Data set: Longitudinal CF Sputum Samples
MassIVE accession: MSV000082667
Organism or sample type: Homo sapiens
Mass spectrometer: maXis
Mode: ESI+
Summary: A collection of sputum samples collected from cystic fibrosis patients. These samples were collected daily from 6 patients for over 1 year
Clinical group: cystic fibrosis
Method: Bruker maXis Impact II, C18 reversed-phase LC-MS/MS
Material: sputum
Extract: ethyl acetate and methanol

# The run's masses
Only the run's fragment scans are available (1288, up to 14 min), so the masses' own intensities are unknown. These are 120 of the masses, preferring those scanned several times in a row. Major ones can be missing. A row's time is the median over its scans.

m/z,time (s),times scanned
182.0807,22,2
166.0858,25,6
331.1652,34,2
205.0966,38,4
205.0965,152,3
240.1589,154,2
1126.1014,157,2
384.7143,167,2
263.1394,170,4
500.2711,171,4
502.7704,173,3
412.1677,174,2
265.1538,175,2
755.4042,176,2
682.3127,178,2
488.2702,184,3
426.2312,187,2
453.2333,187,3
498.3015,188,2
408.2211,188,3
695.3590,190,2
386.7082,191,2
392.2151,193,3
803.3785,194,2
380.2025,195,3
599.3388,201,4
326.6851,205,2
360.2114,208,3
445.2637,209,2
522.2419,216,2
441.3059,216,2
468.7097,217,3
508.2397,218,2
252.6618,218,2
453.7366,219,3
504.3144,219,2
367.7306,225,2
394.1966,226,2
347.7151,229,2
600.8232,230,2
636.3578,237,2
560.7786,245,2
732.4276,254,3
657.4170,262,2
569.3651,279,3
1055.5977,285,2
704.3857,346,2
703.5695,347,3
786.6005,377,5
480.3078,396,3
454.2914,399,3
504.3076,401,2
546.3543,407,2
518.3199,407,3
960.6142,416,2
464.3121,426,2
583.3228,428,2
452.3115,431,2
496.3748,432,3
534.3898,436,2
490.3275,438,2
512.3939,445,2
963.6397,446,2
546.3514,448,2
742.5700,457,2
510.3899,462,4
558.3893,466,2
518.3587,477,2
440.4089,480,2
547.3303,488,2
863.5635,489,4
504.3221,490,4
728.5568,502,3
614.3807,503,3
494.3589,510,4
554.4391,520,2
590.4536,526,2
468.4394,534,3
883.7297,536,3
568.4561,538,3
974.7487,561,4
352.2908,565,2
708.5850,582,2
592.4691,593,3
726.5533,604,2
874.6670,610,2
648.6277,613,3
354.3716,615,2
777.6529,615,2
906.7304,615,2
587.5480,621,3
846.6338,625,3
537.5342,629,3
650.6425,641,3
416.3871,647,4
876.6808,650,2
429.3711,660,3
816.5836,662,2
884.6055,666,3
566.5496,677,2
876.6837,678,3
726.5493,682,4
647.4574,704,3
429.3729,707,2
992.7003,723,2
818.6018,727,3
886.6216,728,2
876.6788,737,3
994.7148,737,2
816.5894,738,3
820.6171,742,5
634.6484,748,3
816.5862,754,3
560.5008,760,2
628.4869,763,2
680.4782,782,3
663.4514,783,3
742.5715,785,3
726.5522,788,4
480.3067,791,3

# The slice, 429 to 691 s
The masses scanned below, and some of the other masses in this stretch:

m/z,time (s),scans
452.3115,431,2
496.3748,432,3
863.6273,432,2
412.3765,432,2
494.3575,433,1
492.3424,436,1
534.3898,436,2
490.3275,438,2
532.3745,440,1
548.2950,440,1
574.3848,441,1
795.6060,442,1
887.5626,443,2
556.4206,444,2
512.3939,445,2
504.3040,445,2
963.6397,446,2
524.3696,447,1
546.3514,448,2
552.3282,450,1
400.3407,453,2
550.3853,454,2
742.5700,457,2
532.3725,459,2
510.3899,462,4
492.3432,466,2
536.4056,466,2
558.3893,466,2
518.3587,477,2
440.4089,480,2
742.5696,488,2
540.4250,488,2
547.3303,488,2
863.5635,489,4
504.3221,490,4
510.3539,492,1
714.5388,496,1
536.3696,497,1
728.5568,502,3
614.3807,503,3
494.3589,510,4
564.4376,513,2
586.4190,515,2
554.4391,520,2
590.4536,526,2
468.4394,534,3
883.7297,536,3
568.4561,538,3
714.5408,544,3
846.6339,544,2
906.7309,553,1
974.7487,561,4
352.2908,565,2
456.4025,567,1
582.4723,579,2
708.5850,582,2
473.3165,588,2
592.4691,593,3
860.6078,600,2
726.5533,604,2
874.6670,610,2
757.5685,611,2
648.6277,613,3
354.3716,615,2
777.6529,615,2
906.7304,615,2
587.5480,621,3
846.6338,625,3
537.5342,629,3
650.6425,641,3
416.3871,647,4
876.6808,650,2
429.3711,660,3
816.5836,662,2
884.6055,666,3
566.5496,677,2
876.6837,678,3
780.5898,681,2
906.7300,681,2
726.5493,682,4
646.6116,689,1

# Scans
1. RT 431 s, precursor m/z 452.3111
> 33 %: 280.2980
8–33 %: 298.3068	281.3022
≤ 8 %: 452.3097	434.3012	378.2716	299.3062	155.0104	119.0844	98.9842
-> Ion formula probably C22H47NO6P+. This scan alone may not settle the call.

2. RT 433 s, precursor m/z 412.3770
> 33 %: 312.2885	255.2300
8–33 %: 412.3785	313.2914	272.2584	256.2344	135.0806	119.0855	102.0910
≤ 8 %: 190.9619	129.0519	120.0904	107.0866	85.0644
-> Ion C25H50NO3+, likely [M+H]+ of C25H49NO3; structure open.

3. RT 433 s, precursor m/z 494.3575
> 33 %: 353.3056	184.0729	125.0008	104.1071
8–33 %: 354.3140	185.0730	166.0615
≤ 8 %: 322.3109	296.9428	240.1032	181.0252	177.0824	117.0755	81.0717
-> Tentatively the lipid LPC O-17:1 (C25H52NO6P, [M+H]+). This scan alone may not settle the call. Confidence 0.52.
Fragment ions: 181.0252 C5H10O5P+ | 166.0615 C5H13NO3P+ | 104.1071 C5H14NO+

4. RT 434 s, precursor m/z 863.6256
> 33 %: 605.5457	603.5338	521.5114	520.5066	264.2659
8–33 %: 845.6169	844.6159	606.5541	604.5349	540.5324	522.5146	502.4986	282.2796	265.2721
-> Ion formula C46H88NO13+; adduct and structure open. What was isolated is the M+1 isotope of that ion.

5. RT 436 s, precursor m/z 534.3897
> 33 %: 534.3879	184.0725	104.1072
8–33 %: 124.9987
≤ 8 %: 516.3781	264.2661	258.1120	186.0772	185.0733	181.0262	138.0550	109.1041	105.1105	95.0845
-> Ion C28H57NO6P+, likely [M+H]+ of C28H56NO6P; structure open. Confidence 0.93. Class: Glycerophospholipids.
Fragment ions: 534.3879 C28H57NO6P+ precursor | 124.9987 C2H6O4P+ | 104.1072 C5H14NO+

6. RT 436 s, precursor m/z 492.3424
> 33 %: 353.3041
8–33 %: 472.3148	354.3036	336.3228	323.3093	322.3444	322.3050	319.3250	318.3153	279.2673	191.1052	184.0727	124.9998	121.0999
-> Tentatively the lipid LPC O-17:2 (C25H50NO6P, [M+H]+). This scan alone may not settle the call. Confidence 0.66.
Fragment ions: 353.3041 C22H41O3+ | 318.3153 C22H40N+ | 279.2673 C19H35O+ | 124.9998 C2H6O4P+ | 121.0999 C9H13+

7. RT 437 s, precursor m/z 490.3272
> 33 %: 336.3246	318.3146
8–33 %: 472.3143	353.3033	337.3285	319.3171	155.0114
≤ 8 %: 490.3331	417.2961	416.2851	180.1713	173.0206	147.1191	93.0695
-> Ion formula C25H49NO6P+; adduct and structure open. This scan alone may not settle the call. Confidence 0.92.
Fragment ions: 490.3331 C25H49NO6P+ precursor | 353.3033 C22H41O3+ | 336.3246 C22H42NO+ | 318.3146 C22H40N+ | 173.0206 C3H10O6P+ | 93.0695 C7H9+

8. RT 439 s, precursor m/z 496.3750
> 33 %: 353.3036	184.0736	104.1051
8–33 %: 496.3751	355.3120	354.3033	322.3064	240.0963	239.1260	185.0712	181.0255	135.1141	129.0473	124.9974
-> Tentatively the lipid LPC O-17:0 (C25H54NO6P, [M+H]+). This scan alone may not settle the call. Confidence 0.54.
Fragment ions: 496.3751 C25H55NO6P+ precursor | 353.3036 C22H41O3+ | 181.0255 C5H10O5P+

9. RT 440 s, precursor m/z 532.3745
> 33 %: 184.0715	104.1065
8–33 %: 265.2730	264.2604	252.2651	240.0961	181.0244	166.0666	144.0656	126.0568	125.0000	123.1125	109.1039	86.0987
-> Small ions: 144.0656 C6H10NO3+, 104.1065 C5H14NO+.

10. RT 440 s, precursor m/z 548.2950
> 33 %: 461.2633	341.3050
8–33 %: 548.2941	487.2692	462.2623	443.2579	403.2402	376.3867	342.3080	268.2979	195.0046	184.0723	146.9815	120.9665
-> Probably LPS 18:0, C24H48NO9P, as [M+Na]+. Confidence 0.80.
Fragment ions: 548.2941 C24H48NNaO9P+ precursor | 461.2633 C21H43NaO7P+ (C3H5NO2 lost) | 341.3050 C21H41O3+ | 146.9815 C2H5NaO4P+

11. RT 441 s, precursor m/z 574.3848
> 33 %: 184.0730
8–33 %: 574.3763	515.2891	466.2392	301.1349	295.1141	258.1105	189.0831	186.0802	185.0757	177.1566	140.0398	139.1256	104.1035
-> Ion C30H57NO7P+, likely [M+H]+ of C30H56NO7P; structure open. Confidence 0.74.

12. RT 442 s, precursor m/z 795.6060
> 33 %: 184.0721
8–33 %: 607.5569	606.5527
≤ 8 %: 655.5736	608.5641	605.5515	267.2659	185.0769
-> Tentatively the lipid PC O-38:5 (C46H84NO7P, [M+H]+). What was isolated is the M+1 isotope of that ion. Confidence 0.67.

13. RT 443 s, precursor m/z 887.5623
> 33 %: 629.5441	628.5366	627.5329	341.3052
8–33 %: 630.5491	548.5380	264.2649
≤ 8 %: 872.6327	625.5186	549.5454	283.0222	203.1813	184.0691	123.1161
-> Ion C47H84O13P+, likely [M+H]+ of C47H83O13P; structure open. Confidence 0.77. Class: Glycerophospholipids. This scan alone may not settle the call.
Fragment ions: 627.5329 C41H71O4+ | 625.5186 C41H69O4+ | 341.3052 C21H41O3+ | 123.1161 C9H15+

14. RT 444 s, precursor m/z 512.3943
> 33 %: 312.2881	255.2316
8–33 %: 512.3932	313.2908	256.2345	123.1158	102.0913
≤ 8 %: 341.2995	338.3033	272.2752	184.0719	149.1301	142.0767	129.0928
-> Ion formula probably C29H54NO6+. This scan alone may not settle the call. Confidence 0.77.
Fragment ions: 512.3932 C29H54NO6+ precursor | 312.2881 C19H38NO2+ | 255.2316 C16H31O2+ | 123.1158 C9H15+ | 102.0913 C5H12NO+

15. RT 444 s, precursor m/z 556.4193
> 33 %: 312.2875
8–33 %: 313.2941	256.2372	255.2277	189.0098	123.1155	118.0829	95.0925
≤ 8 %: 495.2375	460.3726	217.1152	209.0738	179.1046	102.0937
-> Ion formula probably C31H58NO7+. This scan alone may not settle the call.

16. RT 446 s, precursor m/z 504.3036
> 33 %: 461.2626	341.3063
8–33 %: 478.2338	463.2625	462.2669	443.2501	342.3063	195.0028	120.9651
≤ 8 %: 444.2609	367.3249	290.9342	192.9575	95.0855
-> Probably LPE 18:0, C23H48NO7P, as [M+Na]+. This scan alone may not settle the call. Confidence 0.76.
Fragment ions: 461.2626 C21H43NaO7P+ (C2H5N lost) | 195.0028 C3H9NaO6P+ | 95.0855 C7H11+

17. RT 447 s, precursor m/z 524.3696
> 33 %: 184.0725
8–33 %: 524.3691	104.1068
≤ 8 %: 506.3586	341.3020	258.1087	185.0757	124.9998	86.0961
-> Lipid: LPC 18:0 (C26H54NO7P, [M+H]+). Branching and the place of the chain on the backbone are not determined.
Fragment ions: 524.3691 C26H55NO7P+ precursor | 506.3586 C26H53NO6P+ (H2O lost) | 124.9998 C2H6O4P+ | 104.1068 C5H14NO+

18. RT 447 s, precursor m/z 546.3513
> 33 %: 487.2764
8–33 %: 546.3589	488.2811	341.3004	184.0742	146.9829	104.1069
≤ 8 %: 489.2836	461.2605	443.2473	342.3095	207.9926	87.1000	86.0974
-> Elutes with scan 17, and the two masses fit one molecule, C26H54NO7P, as [M+H]+ there and [M+Na]+ here. That would make the ion C26H54NNaO7P+.

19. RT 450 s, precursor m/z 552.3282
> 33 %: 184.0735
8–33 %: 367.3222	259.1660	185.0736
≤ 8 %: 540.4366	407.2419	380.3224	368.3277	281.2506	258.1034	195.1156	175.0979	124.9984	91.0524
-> Probably PS O-20:1, C26H50NO9P, as [M+H]+. Confidence 0.74.

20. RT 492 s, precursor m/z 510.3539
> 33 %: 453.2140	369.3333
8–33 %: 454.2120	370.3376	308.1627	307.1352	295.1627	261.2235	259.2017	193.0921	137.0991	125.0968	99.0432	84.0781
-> Level 3: LPE 20:0 | C25H52NO7P | [M+H]+.
Fragment ions: 125.0968 C8H13O+ | 99.0432 C5H7O2+

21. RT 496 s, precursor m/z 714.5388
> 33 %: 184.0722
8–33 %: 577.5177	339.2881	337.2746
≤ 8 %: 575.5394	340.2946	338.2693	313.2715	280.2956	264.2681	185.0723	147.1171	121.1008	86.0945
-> ether phosphatidylcholine; PC O-32:3; C40H76NO7P; [M+H]+.
Fragment ions: 577.5177 C37H69O4+ | 575.5394 C38H71O3+ | 339.2881 C21H39O3+ | 337.2746 C24H35N+• | 147.1171 C11H15+

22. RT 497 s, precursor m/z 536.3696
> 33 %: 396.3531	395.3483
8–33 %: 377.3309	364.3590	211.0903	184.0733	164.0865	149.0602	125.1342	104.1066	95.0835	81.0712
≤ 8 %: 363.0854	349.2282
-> Ion formula C27H55NO7P+; adduct and structure open.

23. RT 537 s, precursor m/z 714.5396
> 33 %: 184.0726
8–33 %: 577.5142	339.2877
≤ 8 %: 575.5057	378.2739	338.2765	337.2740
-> Lipid: PC O-32:3 (C40H76NO7P, [M+H]+). Only the total of carbons and double bonds is known.
Fragment ions: 339.2877 C21H39O3+

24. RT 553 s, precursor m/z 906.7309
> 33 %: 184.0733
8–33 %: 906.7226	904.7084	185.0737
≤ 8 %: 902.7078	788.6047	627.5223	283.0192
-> Ion C54H101NO7P+, likely [M+H]+ of C54H100NO7P; structure open. Confidence 0.90. Class: Glycerophospholipids.

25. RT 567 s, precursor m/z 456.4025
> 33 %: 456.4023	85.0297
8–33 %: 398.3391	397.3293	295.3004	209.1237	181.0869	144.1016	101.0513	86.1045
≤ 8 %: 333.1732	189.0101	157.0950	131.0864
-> CAR 20:0, C27H53NO4, [M+H]+; acylcarnitine by its class-specific fragments. Branching and the place of the chain on the backbone are not determined.
Fragment ions: 456.4023 C27H54NO4+ precursor | 397.3293 C24H45O4+ (C3H9N lost) | 144.1016 C7H14NO2+

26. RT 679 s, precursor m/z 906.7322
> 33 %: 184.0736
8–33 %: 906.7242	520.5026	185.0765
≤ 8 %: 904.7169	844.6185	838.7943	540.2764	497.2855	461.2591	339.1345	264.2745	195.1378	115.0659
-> Ion C54H101NO7P+, likely [M+H]+ of C54H100NO7P; structure open. Confidence 0.86. Class: Glycerophospholipids.
Fragment ions: 339.1345 C17H24O5P+

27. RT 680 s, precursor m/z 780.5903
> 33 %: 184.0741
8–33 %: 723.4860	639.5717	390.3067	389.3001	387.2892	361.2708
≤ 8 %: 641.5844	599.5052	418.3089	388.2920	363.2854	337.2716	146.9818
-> Ion formula C45H83NO7P+; adduct and structure open. This scan alone may not settle the call.

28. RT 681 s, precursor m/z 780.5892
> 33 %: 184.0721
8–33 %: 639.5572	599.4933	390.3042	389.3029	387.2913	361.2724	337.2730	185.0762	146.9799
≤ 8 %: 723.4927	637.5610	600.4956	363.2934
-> Ion C45H83NO7P+, likely [M+H]+ of C45H82NO7P; structure open. Confidence 0.72. Class: Glycerophospholipids. This scan alone may not settle the call.
Fragment ions: 387.2913 C28H37N+• | 361.2724 C23H37O3+ | 337.2730 C21H37O3+

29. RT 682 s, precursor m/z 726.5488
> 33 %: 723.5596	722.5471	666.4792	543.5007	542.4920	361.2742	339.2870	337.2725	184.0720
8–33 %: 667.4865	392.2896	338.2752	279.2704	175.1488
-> Not annotated.

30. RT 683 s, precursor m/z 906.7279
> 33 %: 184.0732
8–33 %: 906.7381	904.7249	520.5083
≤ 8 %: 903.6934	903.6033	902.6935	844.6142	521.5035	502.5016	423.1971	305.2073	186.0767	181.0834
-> Probably PC O-46:5, C54H100NO7P, as [M+H]+. Confidence 0.74.
Fragment ions: 906.7381 C54H101NO7P+ precursor | 520.5083 C34H66NO2+

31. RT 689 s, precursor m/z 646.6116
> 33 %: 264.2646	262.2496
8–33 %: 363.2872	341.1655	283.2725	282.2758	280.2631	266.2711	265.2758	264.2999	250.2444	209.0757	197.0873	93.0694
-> Ion formula probably C42H80NO3+. Much of the strong signal is not assigned to this ion.

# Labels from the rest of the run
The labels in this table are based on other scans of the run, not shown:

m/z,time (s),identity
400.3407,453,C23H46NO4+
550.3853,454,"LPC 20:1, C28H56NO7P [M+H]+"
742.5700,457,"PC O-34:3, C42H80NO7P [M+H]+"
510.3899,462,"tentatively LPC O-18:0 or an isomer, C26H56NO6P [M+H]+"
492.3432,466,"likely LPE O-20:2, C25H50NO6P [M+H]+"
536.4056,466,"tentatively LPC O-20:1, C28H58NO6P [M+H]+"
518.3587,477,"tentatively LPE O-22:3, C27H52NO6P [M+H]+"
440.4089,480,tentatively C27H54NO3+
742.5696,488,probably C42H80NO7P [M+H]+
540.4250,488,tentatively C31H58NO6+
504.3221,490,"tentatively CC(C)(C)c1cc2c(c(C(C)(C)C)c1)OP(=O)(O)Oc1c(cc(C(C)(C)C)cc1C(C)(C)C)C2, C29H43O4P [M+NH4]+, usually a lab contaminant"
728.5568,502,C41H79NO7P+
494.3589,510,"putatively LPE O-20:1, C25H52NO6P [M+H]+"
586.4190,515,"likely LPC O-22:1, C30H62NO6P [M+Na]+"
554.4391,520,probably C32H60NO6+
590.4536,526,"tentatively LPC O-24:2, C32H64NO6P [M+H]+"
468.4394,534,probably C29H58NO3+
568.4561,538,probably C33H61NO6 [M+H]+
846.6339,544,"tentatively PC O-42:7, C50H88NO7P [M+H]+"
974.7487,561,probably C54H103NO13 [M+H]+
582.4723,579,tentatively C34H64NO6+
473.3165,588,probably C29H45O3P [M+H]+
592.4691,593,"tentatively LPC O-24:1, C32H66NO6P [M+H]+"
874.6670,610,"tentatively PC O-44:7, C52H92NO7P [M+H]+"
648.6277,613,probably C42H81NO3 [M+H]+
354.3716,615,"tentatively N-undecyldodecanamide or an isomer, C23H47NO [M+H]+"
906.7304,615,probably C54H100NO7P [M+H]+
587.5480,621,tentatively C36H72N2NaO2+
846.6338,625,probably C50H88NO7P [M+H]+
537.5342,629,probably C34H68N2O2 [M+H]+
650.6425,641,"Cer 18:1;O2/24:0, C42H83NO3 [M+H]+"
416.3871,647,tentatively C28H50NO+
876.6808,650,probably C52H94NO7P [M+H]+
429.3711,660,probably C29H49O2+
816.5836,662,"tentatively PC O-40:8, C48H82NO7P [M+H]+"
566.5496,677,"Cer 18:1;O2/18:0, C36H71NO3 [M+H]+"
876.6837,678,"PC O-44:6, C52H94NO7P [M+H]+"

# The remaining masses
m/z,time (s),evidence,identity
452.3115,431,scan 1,tentatively C22H47NO6P+
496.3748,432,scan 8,"tentatively LPC O-17:0, C25H54NO6P [M+H]+"
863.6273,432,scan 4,perhaps an isotope peak of C46H88NO13+
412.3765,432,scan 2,probably C25H49NO3 [M+H]+
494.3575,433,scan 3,"tentatively LPC O-17:1, C25H52NO6P [M+H]+"
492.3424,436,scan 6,"tentatively LPC O-17:2, C25H50NO6P [M+H]+"
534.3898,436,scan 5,probably C28H56NO6P [M+H]+
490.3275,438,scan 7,probably C25H49NO6P+
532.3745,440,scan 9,not assigned
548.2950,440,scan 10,"likely LPS 18:0, C24H48NO9P [M+Na]+"
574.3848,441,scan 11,probably C30H56NO7P [M+H]+
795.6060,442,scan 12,perhaps an isotope peak of C46H85NO7P+
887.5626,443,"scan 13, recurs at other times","probably C47H83O13P [M+H]+ (perhaps background, or a peak's tail)"
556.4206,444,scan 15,tentatively C31H58NO7+
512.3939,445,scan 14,tentatively C29H54NO6+
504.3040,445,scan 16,"likely LPE 18:0, C23H48NO7P [M+Na]+"
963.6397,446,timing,probably [2M+H]+ of the molecule that gives 504.3040 (likely LPE 18:0)
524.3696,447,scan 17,"LPC 18:0, C26H54NO7P [M+H]+"
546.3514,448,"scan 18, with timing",probably [M+Na]+ of the molecule that gives 524.3696 (LPC 18:0)
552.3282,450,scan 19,"likely PS O-20:1, C26H50NO9P [M+H]+"
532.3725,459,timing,probably [M+Na]+ of the molecule that gives 510.3899 (tentatively LPC O-18:0 or an isomer)
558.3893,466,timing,probably [M+Na]+ of the molecule that gives 536.4056 (tentatively LPC O-20:1)
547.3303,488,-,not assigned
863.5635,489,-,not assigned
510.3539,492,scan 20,"LPE 20:0, C25H52NO7P [M+H]+"
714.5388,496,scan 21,"PC O-32:3, C40H76NO7P [M+H]+"
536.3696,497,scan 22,probably C27H55NO7P+
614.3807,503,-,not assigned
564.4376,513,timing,probably [M+H]+ of the molecule that gives 586.4190 (likely LPC O-22:1)
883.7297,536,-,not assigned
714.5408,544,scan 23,"PC O-32:3, C40H76NO7P [M+H]+"
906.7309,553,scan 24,probably C54H100NO7P [M+H]+
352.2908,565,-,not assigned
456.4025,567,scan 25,"CAR 20:0, C27H53NO4 [M+H]+"
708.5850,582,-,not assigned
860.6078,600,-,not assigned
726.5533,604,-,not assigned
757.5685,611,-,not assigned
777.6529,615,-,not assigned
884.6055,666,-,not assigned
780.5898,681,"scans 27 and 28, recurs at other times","probably C45H82NO7P [M+H]+ (perhaps background, or a peak's tail)"
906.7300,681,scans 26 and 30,"likely PC O-46:5, C54H100NO7P [M+H]+"
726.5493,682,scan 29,not assigned
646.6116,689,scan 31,tentatively C42H80NO3+ (the spectrum may be mixed)

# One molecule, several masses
- At 445 s, 2 masses probably come from one molecule, likely LPE 18:0 (C23H48NO7P): 504.3040 [M+Na]+ and 963.6397 [2M+H]+.
- At 447 s, 2 masses probably come from one molecule, LPC 18:0 (C26H54NO7P): 524.3696 [M+H]+ and 546.3514 [M+Na]+.
- At 462 s, 2 masses probably come from one molecule, tentatively LPC O-18:0 or an isomer (C26H56NO6P): 510.3899 [M+H]+ and 532.3725 [M+Na]+.
- At 466 s, 2 masses probably come from one molecule, tentatively LPC O-20:1 (C28H58NO6P): 536.4056 [M+H]+ and 558.3893 [M+Na]+.
- At 515 s, 2 masses probably come from one molecule, likely LPC O-22:1 (C30H62NO6P): 586.4190 [M+Na]+ and 564.4376 [M+H]+.